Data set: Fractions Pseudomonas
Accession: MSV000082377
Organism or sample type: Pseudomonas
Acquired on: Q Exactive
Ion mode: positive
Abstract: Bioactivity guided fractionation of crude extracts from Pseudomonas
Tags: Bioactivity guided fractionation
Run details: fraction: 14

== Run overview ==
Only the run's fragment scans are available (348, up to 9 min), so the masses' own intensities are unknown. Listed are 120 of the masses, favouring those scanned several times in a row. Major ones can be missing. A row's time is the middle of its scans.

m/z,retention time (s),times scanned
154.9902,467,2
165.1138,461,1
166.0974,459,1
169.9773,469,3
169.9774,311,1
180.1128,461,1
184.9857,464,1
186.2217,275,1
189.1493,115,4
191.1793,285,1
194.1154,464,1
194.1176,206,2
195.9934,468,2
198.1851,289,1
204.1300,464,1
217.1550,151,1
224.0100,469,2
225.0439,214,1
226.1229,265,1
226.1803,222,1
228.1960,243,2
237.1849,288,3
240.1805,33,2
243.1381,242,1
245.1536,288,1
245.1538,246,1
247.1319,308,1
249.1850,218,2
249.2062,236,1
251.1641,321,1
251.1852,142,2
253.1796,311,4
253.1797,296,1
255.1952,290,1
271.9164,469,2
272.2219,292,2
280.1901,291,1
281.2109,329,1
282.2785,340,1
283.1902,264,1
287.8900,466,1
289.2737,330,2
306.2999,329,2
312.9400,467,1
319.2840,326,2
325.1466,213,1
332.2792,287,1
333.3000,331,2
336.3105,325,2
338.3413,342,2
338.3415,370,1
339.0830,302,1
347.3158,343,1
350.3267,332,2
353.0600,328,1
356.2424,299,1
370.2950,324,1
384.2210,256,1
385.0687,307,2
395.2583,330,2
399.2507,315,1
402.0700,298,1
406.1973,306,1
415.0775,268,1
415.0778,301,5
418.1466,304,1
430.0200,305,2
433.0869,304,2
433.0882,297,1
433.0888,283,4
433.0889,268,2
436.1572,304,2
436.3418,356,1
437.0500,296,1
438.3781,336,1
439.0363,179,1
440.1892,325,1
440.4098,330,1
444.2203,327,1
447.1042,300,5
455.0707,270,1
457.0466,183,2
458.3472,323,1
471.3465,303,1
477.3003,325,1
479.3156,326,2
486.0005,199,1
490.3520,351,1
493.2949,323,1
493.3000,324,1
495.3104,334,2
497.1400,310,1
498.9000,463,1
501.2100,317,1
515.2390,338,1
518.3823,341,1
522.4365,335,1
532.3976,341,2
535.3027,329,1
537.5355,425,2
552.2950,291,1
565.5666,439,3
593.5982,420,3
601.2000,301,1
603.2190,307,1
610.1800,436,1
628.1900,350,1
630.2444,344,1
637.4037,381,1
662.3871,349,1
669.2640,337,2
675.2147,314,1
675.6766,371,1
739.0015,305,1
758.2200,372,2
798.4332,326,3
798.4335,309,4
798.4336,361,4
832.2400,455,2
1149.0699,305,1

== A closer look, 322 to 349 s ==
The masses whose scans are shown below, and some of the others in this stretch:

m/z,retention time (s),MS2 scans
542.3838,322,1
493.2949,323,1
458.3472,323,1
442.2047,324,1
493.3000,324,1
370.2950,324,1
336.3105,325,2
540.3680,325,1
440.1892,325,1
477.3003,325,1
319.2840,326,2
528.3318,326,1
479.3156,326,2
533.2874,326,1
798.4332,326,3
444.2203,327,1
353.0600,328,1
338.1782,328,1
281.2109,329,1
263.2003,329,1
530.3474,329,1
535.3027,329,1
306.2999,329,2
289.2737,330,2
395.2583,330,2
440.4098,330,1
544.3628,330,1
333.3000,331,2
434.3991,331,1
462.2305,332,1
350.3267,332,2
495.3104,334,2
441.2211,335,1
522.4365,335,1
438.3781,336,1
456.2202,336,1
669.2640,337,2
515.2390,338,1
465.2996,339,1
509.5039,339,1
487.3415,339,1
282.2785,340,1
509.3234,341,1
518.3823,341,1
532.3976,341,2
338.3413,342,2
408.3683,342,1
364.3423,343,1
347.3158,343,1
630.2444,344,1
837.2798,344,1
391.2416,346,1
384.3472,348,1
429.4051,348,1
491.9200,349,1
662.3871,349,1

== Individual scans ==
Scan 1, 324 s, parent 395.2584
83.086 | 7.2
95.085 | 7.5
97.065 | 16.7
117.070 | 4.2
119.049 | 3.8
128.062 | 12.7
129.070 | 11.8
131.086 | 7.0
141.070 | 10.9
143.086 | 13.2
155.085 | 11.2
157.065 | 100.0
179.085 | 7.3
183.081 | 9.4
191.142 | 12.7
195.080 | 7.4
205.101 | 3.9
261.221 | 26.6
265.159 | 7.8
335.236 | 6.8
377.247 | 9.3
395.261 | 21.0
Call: Ion formula probably C26H35O3+. (p = 0.89).
Annotated peaks:
395.261 precursor
377.247 C26H33O2+ (loss of H2O)
335.236 C24H31O+ (loss of C2H4O2)
265.159 C19H21O+
261.221 C18H29O+
195.080 C14H11O+
191.142 C13H19O+
183.081 C13H11O+
179.085 C14H11+
157.065 C11H9O+
155.085 C12H11+
143.086 C11H11+
141.070 C11H9+
131.086 C10H11+
129.070 C10H9+
128.062 C10H8+•
117.070 C9H9+
97.065 C6H9O+
95.085 C7H11+
83.086 C6H11+

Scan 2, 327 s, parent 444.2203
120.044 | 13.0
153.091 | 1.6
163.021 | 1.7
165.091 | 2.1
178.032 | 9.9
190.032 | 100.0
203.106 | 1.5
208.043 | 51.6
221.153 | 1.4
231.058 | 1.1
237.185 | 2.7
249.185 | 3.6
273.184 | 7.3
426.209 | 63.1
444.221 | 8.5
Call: Ion C25H34NO4S+, likely [M+H]+ of C25H33NO4S; structure open. (p = 0.97).
Annotated peaks:
444.221 precursor
426.209 C25H32NO3S+ (loss of H2O)
273.184 C18H25O2+
208.043 C10H10NO2S+
190.032 C10H8NOS+
178.032 C9H8NOS+
120.044 C7H6NO+

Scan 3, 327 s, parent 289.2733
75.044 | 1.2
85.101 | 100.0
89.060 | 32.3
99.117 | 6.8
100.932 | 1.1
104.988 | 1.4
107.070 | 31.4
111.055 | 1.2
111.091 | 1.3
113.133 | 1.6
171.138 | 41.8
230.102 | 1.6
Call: Ion C17H37O3+, likely [M+H]+ of C17H36O3; structure open. (p = 0.96). Likely class: Organooxygen compounds.
Chance of each structure for C17H36O3 [M+H]+:
2-(2-tridecoxyethoxy)ethanol, CCCCCCCCCCCCCOCCOCCO (0.39)
2-[2-(11-methyldodecoxy)ethoxy]ethanol, CC(C)CCCCCCCCCCOCCOCCO (0.04)
CCC(C)CCCCCCCCCOCCOCCO (in silico) (0.03)
not listed (0.54)
Annotated peaks:
107.070 C4H11O3+
99.117 C7H15+
85.101 C6H13+

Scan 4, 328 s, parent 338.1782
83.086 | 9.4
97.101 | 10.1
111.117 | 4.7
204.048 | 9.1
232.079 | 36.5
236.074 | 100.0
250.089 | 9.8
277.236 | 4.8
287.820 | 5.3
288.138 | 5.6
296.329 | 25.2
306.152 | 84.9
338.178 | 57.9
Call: Precursor loses CH4O to 306.152. By mass alone: 97.101 C7H13+, 83.086 C6H11+. Candidate ion formulas, none certain: C18H28NO3S+, score 0.41. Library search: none.

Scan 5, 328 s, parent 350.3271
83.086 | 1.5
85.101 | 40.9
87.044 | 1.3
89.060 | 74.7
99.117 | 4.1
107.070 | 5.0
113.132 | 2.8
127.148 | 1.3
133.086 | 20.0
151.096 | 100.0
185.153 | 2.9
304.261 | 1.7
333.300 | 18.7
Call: Tentatively 2-[2-(2-tridecoxyethoxy)ethoxy]ethanol, CCCCCCCCCCCCCOCCOCCOCCO or a related isomer (C19H40O4, [M+NH4]+). (p = 0.57).
Annotated peaks:
333.300 C19H41O4+ (loss of NH3)
151.096 C6H15O4+
107.070 C4H11O3+
99.117 C7H15+
85.101 C6H13+

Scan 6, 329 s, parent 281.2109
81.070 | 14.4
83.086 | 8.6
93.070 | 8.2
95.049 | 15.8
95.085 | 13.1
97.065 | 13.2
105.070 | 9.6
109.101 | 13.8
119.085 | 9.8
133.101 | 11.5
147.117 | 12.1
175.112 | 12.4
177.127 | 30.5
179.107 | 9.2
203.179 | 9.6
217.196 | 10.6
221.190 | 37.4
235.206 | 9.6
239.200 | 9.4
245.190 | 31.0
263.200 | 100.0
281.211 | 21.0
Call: The ion is C17H29O3+. (p = 1.00).
Annotated peaks:
281.211 precursor
263.200 C17H27O2+ (loss of H2O)
245.190 C17H25O+ (loss of 2 H2O)
239.200 C15H27O2+ (loss of C2H2O)
235.206 C16H27O+ (loss of CH2O2)
221.190 C15H25O+ (loss of C2H4O2)
217.196 C16H25+ (loss of CH2O2 + H2O)
203.179 C15H23+ (loss of C2H6O3)
179.107 C11H15O2+
177.127 C12H17O+
147.117 C11H15+
133.101 C10H13+
119.085 C9H11+
109.101 C8H13+
105.070 C8H9+
97.065 C6H9O+
95.085 C7H11+
95.049 C6H7O+
93.070 C7H9+
83.086 C6H11+
81.070 C6H9+

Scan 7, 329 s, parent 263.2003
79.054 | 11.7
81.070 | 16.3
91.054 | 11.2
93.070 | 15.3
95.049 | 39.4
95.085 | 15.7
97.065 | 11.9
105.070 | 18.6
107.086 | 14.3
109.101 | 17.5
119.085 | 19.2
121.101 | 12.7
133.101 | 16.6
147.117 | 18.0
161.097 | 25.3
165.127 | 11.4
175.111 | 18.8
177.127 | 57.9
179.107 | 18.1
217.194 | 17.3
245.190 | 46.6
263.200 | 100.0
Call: The ion is C17H27O2+. (p = 1.00).
Annotated peaks:
263.200 precursor
245.190 C17H25O+ (loss of H2O)
217.194 C16H25+ (loss of CH2O2)
179.107 C11H15O2+ (loss of C6H12)
177.127 C12H17O+ (loss of C5H10O)
175.111 C12H15O+ (loss of C5H12O)
165.127 C11H17O+ (loss of C6H10O)
161.097 C11H13O+
147.117 C11H15+
133.101 C10H13+
121.101 C9H13+
119.085 C9H11+
109.101 C8H13+
107.086 C8H11+
105.070 C8H9+
97.065 C6H9O+
95.085 C7H11+
95.049 C6H7O+
93.070 C7H9+
91.054 C7H7+
81.070 C6H9+
79.054 C6H7+

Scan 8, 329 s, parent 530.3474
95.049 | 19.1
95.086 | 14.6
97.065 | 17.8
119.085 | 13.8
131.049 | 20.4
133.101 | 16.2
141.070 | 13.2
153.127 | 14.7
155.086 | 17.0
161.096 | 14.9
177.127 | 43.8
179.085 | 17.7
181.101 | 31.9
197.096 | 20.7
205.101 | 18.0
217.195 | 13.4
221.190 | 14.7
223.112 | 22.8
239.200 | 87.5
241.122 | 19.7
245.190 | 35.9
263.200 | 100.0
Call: Ion C31H48NO6+, likely [M+NH4]+ of C31H44O6; structure open. (p = 0.92).
Annotated peaks:
263.200 C17H27O2+
245.190 C17H25O+
241.122 C16H17O2+
239.200 C15H27O2+
223.112 C16H15O+
221.190 C15H25O+
217.195 C16H25+
205.101 C16H13+
197.096 C14H13O+
181.101 C14H13+
179.085 C14H11+
177.127 C12H17O+
161.096 C11H13O+
155.086 C12H11+
153.127 C10H17O+
141.070 C11H9+
133.101 C10H13+
131.049 C9H7O+
119.085 C9H11+
97.065 C6H9O+
95.086 C7H11+
95.049 C6H7O+

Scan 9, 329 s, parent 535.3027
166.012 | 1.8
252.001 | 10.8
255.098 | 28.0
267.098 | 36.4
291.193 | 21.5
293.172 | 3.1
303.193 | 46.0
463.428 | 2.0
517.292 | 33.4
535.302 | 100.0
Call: Comes out with scan 8, and together they fit one molecule, C31H44O6, as [M+NH4]+ there and [M+Na]+ here. So this ion is probably C31H44NaO6+.
Annotated peaks:
535.302 precursor
517.292 C31H42NaO5+ (loss of H2O)
303.193 C17H28NaO3+
293.172 C15H26NaO4+
291.193 C16H28NaO3+
267.098 C15H16NaO3+
255.098 C14H16NaO3+

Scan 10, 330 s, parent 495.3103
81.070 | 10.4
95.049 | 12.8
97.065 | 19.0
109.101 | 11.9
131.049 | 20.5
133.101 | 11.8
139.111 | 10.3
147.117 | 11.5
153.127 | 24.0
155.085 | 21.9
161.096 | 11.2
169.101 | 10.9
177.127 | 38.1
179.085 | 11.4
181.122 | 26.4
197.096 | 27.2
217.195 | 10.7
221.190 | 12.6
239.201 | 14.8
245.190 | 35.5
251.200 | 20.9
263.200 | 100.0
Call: Comes out with scan 8, and together they fit one molecule, C31H44O6, as [M+NH4]+ there and [M+H-H2O]+ here. So this ion is probably C31H43O5+.
Annotated peaks:
263.200 C17H27O2+
251.200 C16H27O2+
245.190 C17H25O+
239.201 C15H27O2+
221.190 C15H25O+
217.195 C16H25+
197.096 C14H13O+
181.122 C11H17O2+
179.085 C14H11+
177.127 C12H17O+
169.101 C13H13+
161.096 C11H13O+
155.085 C12H11+
153.127 C10H17O+
147.117 C11H15+
139.111 C9H15O+
133.101 C10H13+
131.049 C9H7O+
109.101 C8H13+
97.065 C6H9O+
95.049 C6H7O+
81.070 C6H9+

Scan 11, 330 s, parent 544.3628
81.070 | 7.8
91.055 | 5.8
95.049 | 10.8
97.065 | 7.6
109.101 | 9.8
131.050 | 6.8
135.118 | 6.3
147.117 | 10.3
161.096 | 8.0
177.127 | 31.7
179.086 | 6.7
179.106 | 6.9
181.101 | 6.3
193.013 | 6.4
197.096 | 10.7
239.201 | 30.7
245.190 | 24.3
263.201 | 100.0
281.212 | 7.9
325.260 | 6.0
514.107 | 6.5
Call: Candidate ion formulas, none certain: C32H50NO6+, score 0.83. If C32H50NO6+: assigned product ions: 281.212 C17H29O3+, 263.201 C17H27O2+, 245.190 C17H25O+, 239.201 C15H27O2+, 197.096 C14H13O+, 193.013 C9H5O5+, 181.101 C14H13+, 179.106 C11H15O2+, 179.086 C14H11+, 177.127 C12H17O+, 161.096 C11H13O+, 147.117 C11H15+, 109.101 C8H13+, 97.065 C6H9O+, 95.049 C6H7O+, 91.055 C7H7+, 81.070 C6H9+. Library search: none.

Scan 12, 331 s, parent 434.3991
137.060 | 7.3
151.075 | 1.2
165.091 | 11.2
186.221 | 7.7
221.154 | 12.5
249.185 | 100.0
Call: The ion is C28H52NO2+. (p = 0.99).
Annotated peaks:
249.185 C16H25O2+
221.154 C14H21O2+
186.221 C12H28N+
165.091 C10H13O2+
137.060 C8H9O2+

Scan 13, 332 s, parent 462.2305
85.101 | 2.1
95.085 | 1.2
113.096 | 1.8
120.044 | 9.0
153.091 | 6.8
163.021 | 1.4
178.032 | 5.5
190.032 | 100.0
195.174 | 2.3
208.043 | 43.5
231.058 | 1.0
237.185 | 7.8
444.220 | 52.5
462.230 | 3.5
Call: Ion C25H36NO5S+, likely [M+H]+ of C25H35NO5S; structure open. (p = 0.80).
Annotated peaks:
462.230 precursor
444.220 C25H34NO4S+ (loss of H2O)
237.185 C15H25O2+
208.043 C10H10NO2S+
190.032 C10H8NOS+
178.032 C9H8NOS+
153.091 C9H13O2+
120.044 C7H6NO+

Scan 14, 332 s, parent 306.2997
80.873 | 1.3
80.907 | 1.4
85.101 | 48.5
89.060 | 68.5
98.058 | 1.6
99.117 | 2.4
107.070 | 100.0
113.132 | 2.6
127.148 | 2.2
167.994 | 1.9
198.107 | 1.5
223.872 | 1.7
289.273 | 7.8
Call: Appears at about the same time as scan 3, and together they fit one molecule, C17H36O3, as [M+H]+ there and [M+NH4]+ here. So this ion is probably C17H40NO3+.
Chance of each structure for C17H36O3 [M+NH4]+:
2-(2-tridecoxyethoxy)ethanol, CCCCCCCCCCCCCOCCOCCO (0.16)
2-[2-(11-methyldodecoxy)ethoxy]ethanol, CC(C)CCCCCCCCCCOCCOCCO (0.08)
CCC(C)CCCCCCCCCOCCOCCO (in silico) (0.03)
not listed (0.73)
Annotated peaks:
289.273 C17H37O3+ (loss of NH3)
107.070 C4H11O3+
85.101 C6H13+

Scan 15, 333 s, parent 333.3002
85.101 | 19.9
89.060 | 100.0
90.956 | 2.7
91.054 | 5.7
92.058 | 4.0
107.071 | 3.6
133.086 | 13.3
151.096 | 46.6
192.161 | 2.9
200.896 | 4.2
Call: Appears at about the same time as scan 5, and together they fit one molecule, C19H40O4, as [M+NH4]+ there and [M+H]+ here. Tentatively 2-[2-(2-tridecoxyethoxy)ethoxy]ethanol, CCCCCCCCCCCCCOCCOCCOCCO or a related isomer (C19H40O4, [M+H]+). (p = 0.62).
Annotated peaks:
151.096 C6H15O4+
91.054 C7H7+
85.101 C6H13+

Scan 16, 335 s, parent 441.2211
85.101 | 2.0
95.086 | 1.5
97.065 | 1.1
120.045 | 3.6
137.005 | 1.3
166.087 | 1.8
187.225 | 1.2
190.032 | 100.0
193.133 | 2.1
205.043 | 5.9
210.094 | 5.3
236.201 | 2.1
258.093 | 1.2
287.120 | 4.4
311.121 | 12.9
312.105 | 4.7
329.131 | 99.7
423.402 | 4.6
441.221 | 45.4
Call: Candidate ion formulas, none certain: C25H33N2O3S+, score 0.46. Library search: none.

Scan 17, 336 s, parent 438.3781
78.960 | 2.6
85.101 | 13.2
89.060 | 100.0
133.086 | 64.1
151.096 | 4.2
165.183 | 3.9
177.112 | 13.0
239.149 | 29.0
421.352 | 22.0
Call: Ion C23H52NO6+, likely [M+NH4]+ of C23H48O6; structure open. (p = 0.98).
Annotated peaks:
421.352 C23H49O6+ (loss of NH3)
239.149 C10H23O6+
151.096 C6H15O4+
85.101 C6H13+

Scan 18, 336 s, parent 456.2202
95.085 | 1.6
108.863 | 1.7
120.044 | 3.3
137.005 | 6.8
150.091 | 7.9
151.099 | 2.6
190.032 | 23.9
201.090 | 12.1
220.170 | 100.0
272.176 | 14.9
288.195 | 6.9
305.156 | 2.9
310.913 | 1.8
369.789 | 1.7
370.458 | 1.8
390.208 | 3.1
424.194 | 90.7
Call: Ion C26H34NO4S+, likely [M+H]+ of C26H33NO4S; structure open. A better scan would help confirm this. (p = 0.72).
Chance of each structure for C26H33NO4S [M+H]+:
COc1ccc2scc(C(=O)NC3C(CC=CCCCC(=O)O)CC4CC3C4(C)C)c2c1 (in silico) (0.10)
CC(CCCc1ccccc1)C(O)C=CC1CCC(=O)N1CCCc1ccc(C(=O)O)s1 (0.03)
not listed (0.87)
Annotated peaks:
424.194 C25H30NO3S+ (loss of CH4O)
288.195 C18H26NO2+
272.176 C18H24O2+•
220.170 C14H22NO+
201.090 C13H13O2+
190.032 C10H8NOS+
150.091 C9H12NO+
137.005 C7H5OS+

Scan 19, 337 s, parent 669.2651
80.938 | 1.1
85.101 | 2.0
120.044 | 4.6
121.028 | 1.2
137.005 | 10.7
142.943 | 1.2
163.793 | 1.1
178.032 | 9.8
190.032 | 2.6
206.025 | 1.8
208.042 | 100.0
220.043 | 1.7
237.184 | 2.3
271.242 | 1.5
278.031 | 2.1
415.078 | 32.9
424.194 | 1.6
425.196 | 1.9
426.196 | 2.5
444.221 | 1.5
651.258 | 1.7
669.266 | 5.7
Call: Candidate ion formulas, none certain: C35H45N2O7S2+, score 0.12. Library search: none.

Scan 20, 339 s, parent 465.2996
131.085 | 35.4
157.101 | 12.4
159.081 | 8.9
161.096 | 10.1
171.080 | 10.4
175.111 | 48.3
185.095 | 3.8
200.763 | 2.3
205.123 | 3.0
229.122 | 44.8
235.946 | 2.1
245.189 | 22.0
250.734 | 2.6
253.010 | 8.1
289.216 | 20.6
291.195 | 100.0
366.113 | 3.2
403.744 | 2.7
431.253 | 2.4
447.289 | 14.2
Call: Precursor ion composition C30H41O4+; no structure assigned.
Annotated peaks:
447.289 C30H39O3+ (loss of H2O)
291.195 C18H27O3+
289.216 C19H29O2+
245.189 C17H25O+
229.122 C15H17O2+
175.111 C12H15O+
171.080 C12H11O+
161.096 C11H13O+
159.081 C11H11O+
157.101 C12H13+
131.085 C10H11+

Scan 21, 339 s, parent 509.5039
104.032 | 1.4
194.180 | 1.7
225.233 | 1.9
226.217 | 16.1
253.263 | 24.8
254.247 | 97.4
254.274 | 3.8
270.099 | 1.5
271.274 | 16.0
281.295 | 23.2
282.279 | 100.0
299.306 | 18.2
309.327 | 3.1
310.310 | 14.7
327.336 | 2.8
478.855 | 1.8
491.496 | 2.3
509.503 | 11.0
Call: Ion C32H65N2O2+, likely [M+H]+ of C32H64N2O2; structure open. (p = 0.94).
Chance of each structure for C32H64N2O2 [M+H]+:
N-[2-(tetradecanoylamino)ethyl]hexadecanamide, CCCCCCCCCCCCCCCC(=O)NCCNC(=O)CCCCCCCCCCCCC (0.50)
not listed (0.50)
Annotated peaks:
509.503 precursor
310.310 C20H40NO+
299.306 C18H39N2O+
282.279 C18H36NO+
281.295 C18H37N2+
271.274 C16H35N2O+
254.247 C16H32NO+
253.263 C16H33N2+
226.217 C14H28NO+

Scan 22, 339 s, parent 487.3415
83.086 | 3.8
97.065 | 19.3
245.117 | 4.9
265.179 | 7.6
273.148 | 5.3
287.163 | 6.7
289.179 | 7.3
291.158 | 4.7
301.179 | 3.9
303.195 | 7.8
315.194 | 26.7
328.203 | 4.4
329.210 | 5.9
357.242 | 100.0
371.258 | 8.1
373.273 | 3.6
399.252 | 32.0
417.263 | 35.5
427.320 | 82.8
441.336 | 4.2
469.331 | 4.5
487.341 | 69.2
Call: The ion is C30H47O5+. (p = 1.00).
Annotated peaks:
487.341 precursor
469.331 C30H45O4+ (loss of H2O)
441.336 C29H45O3+ (loss of CH2O2)
427.320 C28H43O3+ (loss of C2H4O2)
417.263 C25H37O5+ (loss of C5H10)
399.252 C25H35O4+ (loss of C5H12O)
371.258 C24H35O3+
357.242 C23H33O3+
329.210 C21H29O3+
315.194 C20H27O3+
303.195 C19H27O3+
291.158 C17H23O4+
289.179 C18H25O3+
287.163 C18H23O3+
273.148 C17H21O3+
265.179 C16H25O3+
245.117 C15H17O3+
97.065 C6H9O+

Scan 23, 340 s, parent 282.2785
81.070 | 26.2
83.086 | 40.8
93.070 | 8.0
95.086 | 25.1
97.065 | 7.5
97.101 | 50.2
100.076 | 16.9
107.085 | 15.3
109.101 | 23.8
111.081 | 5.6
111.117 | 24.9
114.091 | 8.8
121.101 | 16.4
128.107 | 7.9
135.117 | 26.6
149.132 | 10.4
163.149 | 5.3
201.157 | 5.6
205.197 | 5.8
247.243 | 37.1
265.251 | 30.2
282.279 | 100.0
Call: C18H35NO, [M+H]+: FA 18:1 amide or an isomer (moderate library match).
Annotated peaks:
282.279 precursor
265.251 C18H33O+ (loss of NH3)
247.243 C18H31+ (loss of H2O + NH3)
149.132 C11H17+
135.117 C10H15+
128.107 C7H14NO+
121.101 C9H13+
114.091 C6H12NO+
111.117 C8H15+
109.101 C8H13+
107.085 C8H11+
100.076 C5H10NO+
97.101 C7H13+
95.086 C7H11+
93.070 C7H9+
83.086 C6H11+
81.070 C6H9+

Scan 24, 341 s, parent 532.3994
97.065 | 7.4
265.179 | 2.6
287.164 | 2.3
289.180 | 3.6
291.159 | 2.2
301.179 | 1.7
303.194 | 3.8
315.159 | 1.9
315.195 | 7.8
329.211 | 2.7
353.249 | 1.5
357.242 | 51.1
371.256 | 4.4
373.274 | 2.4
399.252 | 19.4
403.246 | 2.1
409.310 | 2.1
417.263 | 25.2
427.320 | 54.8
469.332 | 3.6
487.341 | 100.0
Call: Precursor loses C2H7N to 487.341. Candidate ion formulas, none certain: C32H54NO5+, score 0.86. If C32H54NO5+: fragments: 487.341 C30H47O5+, 427.320 C28H43O3+, 417.263 C25H37O5+, 371.256 C24H35O3+, 357.242 C23H33O3+, 315.195 C20H27O3+, 97.065 C6H9O+. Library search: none.

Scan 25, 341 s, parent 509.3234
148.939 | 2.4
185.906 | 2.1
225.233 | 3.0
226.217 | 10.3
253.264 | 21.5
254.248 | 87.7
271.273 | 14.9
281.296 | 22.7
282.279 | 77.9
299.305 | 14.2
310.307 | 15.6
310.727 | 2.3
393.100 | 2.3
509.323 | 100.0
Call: The ion is C30H46NaO5+. Another ion of the same compound would help confirm this.

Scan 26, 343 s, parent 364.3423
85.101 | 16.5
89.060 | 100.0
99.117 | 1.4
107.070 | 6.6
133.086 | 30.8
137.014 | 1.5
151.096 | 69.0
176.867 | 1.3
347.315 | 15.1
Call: Tentatively 2-[2-(2-tetradecoxyethoxy)ethoxy]ethanol, CCCCCCCCCCCCCCOCCOCCOCCO or a related isomer (C20H42O4, [M+NH4]+). (p = 0.61).
Annotated peaks:
347.315 C20H43O4+ (loss of NH3)
151.096 C6H15O4+
107.070 C4H11O3+
85.101 C6H13+

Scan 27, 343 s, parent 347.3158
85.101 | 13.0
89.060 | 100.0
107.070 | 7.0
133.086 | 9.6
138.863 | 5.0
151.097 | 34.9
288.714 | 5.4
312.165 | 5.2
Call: Elutes with scan 26, and together they fit one molecule, C20H42O4, as [M+NH4]+ there and [M+H]+ here. [M+H]+ of C20H42O4; probably 2-[2-(2-tetradecoxyethoxy)ethoxy]ethanol, CCCCCCCCCCCCCCOCCOCCOCCO or a near isomer. (p = 0.72).
Annotated peaks:
151.097 C6H15O4+
107.070 C4H11O3+
85.101 C6H13+

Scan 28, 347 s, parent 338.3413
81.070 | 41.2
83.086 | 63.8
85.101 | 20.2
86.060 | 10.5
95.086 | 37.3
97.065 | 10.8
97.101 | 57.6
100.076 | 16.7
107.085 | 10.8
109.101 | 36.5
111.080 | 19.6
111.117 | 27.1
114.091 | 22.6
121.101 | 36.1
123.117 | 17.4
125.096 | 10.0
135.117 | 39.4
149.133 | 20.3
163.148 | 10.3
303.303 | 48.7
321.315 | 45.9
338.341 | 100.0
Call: The ion is C22H44NO+. (p = 1.00). Likely class: Fatty Acyls.
Annotated peaks:
338.341 precursor
321.315 C22H41O+ (loss of NH3)
303.303 C22H39+ (loss of H2O + NH3)
163.148 C12H19+
149.133 C11H17+
135.117 C10H15+
125.096 C8H13O+
123.117 C9H15+
121.101 C9H13+
114.091 C6H12NO+
111.117 C8H15+
111.080 C7H11O+
109.101 C8H13+
107.085 C8H11+
100.076 C5H10NO+
97.101 C7H13+
97.065 C6H9O+
95.086 C7H11+
86.060 C4H8NO+
85.101 C6H13+
83.086 C6H11+
81.070 C6H9+

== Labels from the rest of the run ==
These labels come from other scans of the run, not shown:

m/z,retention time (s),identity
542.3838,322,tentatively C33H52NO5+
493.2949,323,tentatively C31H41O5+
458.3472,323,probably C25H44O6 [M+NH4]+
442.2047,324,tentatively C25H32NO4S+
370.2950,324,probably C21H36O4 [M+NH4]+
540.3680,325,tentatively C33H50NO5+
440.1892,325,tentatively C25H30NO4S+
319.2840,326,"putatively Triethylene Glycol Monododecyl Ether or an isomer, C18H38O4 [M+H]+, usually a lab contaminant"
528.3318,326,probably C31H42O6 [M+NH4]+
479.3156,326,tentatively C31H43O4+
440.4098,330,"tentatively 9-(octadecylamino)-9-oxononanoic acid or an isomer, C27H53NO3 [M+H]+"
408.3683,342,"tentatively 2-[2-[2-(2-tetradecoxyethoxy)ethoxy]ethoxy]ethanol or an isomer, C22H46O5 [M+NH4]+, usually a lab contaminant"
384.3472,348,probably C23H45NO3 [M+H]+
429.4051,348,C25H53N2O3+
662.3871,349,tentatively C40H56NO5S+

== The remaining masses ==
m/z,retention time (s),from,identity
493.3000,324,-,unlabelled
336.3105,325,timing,"probably [M+NH4]+ of the molecule that gives 319.2840 (putatively Triethylene Glycol Monododecyl Ether or an isomer), usually a lab contaminant"
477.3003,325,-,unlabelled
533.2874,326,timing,probably [M+Na]+ of the molecule that gives 528.3318 (C31H42O6)
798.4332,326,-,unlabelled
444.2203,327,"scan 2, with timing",probably [M+H-H2O]+ of the molecule that gives 462.2305 (C25H35NO5S)
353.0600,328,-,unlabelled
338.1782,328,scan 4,unlabelled
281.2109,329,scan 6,C17H29O3+
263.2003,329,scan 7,C17H27O2+
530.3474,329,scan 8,probably C31H44O6 [M+NH4]+
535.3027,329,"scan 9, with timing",probably [M+Na]+ of the molecule that gives 530.3474 (C31H44O6)
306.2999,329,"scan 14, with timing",probably [M+NH4]+ of the molecule that gives 289.2737 (C17H36O3)
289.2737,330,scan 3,probably C17H36O3 [M+H]+
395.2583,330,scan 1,tentatively C26H35O3+
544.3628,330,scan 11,unlabelled
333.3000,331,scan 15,"tentatively 2-[2-(2-tridecoxyethoxy)ethoxy]ethanol or an isomer, C19H40O4 [M+H]+, usually a lab contaminant"
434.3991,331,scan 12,C28H52NO2+
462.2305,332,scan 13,probably C25H35NO5S [M+H]+
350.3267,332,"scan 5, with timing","probably [M+NH4]+ of the molecule that gives 333.3000 (tentatively 2-[2-(2-tridecoxyethoxy)ethoxy]ethanol or an isomer), usually a lab contaminant"
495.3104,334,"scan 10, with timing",probably [M+H-H2O]+ of the molecule that gives 530.3474 (C31H44O6)
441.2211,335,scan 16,unlabelled
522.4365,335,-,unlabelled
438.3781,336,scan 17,probably C23H48O6 [M+NH4]+
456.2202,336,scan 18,probably C26H33NO4S [M+H]+
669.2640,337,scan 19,unlabelled
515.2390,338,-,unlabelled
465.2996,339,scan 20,C30H41O4+
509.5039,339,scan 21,probably C32H64N2O2 [M+H]+
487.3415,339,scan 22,C30H47O5+
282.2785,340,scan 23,"tentatively FA 18:1 amide or an isomer, C18H35NO [M+H]+, usually a lab contaminant"
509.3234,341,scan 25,probably C30H46NaO5+
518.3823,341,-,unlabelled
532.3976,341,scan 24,unlabelled
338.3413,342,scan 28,C22H44NO+
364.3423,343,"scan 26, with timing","probably [M+NH4]+ of the molecule that gives 347.3158 (likely 2-[2-(2-tetradecoxyethoxy)ethoxy]ethanol or an isomer), usually a lab contaminant"
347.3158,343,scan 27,"likely 2-[2-(2-tetradecoxyethoxy)ethoxy]ethanol or an isomer, C20H42O4 [M+H]+, usually a lab contaminant"
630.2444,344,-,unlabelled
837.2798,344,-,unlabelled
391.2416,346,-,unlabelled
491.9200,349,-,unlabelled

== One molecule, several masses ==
- At 326 s, 2 masses probably come from one molecule, putatively Triethylene Glycol Monododecyl Ether or an isomer (C18H38O4), usually a lab contaminant: 319.2840 [M+H]+ and 336.3105 [M+NH4]+.
- At 326 s, 2 masses probably come from one molecule, C31H42O6: 528.3318 [M+NH4]+ and 533.2874 [M+Na]+.
- At 329 s, 3 masses probably come from one molecule, C31H44O6: 530.3474 [M+NH4]+, 535.3027 [M+Na]+ and 495.3104 [M+H-H2O]+.
- At 330 s, 2 masses probably come from one molecule, C17H36O3: 289.2737 [M+H]+ and 306.2999 [M+NH4]+.
- At 331 s, 2 masses probably come from one molecule, tentatively 2-[2-(2-tridecoxyethoxy)ethoxy]ethanol or an isomer (C19H40O4), usually a lab contaminant: 333.3000 [M+H]+ and 350.3267 [M+NH4]+.
- At 332 s, 2 masses probably come from one molecule, C25H35NO5S: 462.2305 [M+H]+ and 444.2203 [M+H-H2O]+.
- At 343 s, 2 masses probably come from one molecule, likely 2-[2-(2-tetradecoxyethoxy)ethoxy]ethanol or an isomer (C20H42O4), usually a lab contaminant: 347.3158 [M+H]+ and 364.3423 [M+NH4]+.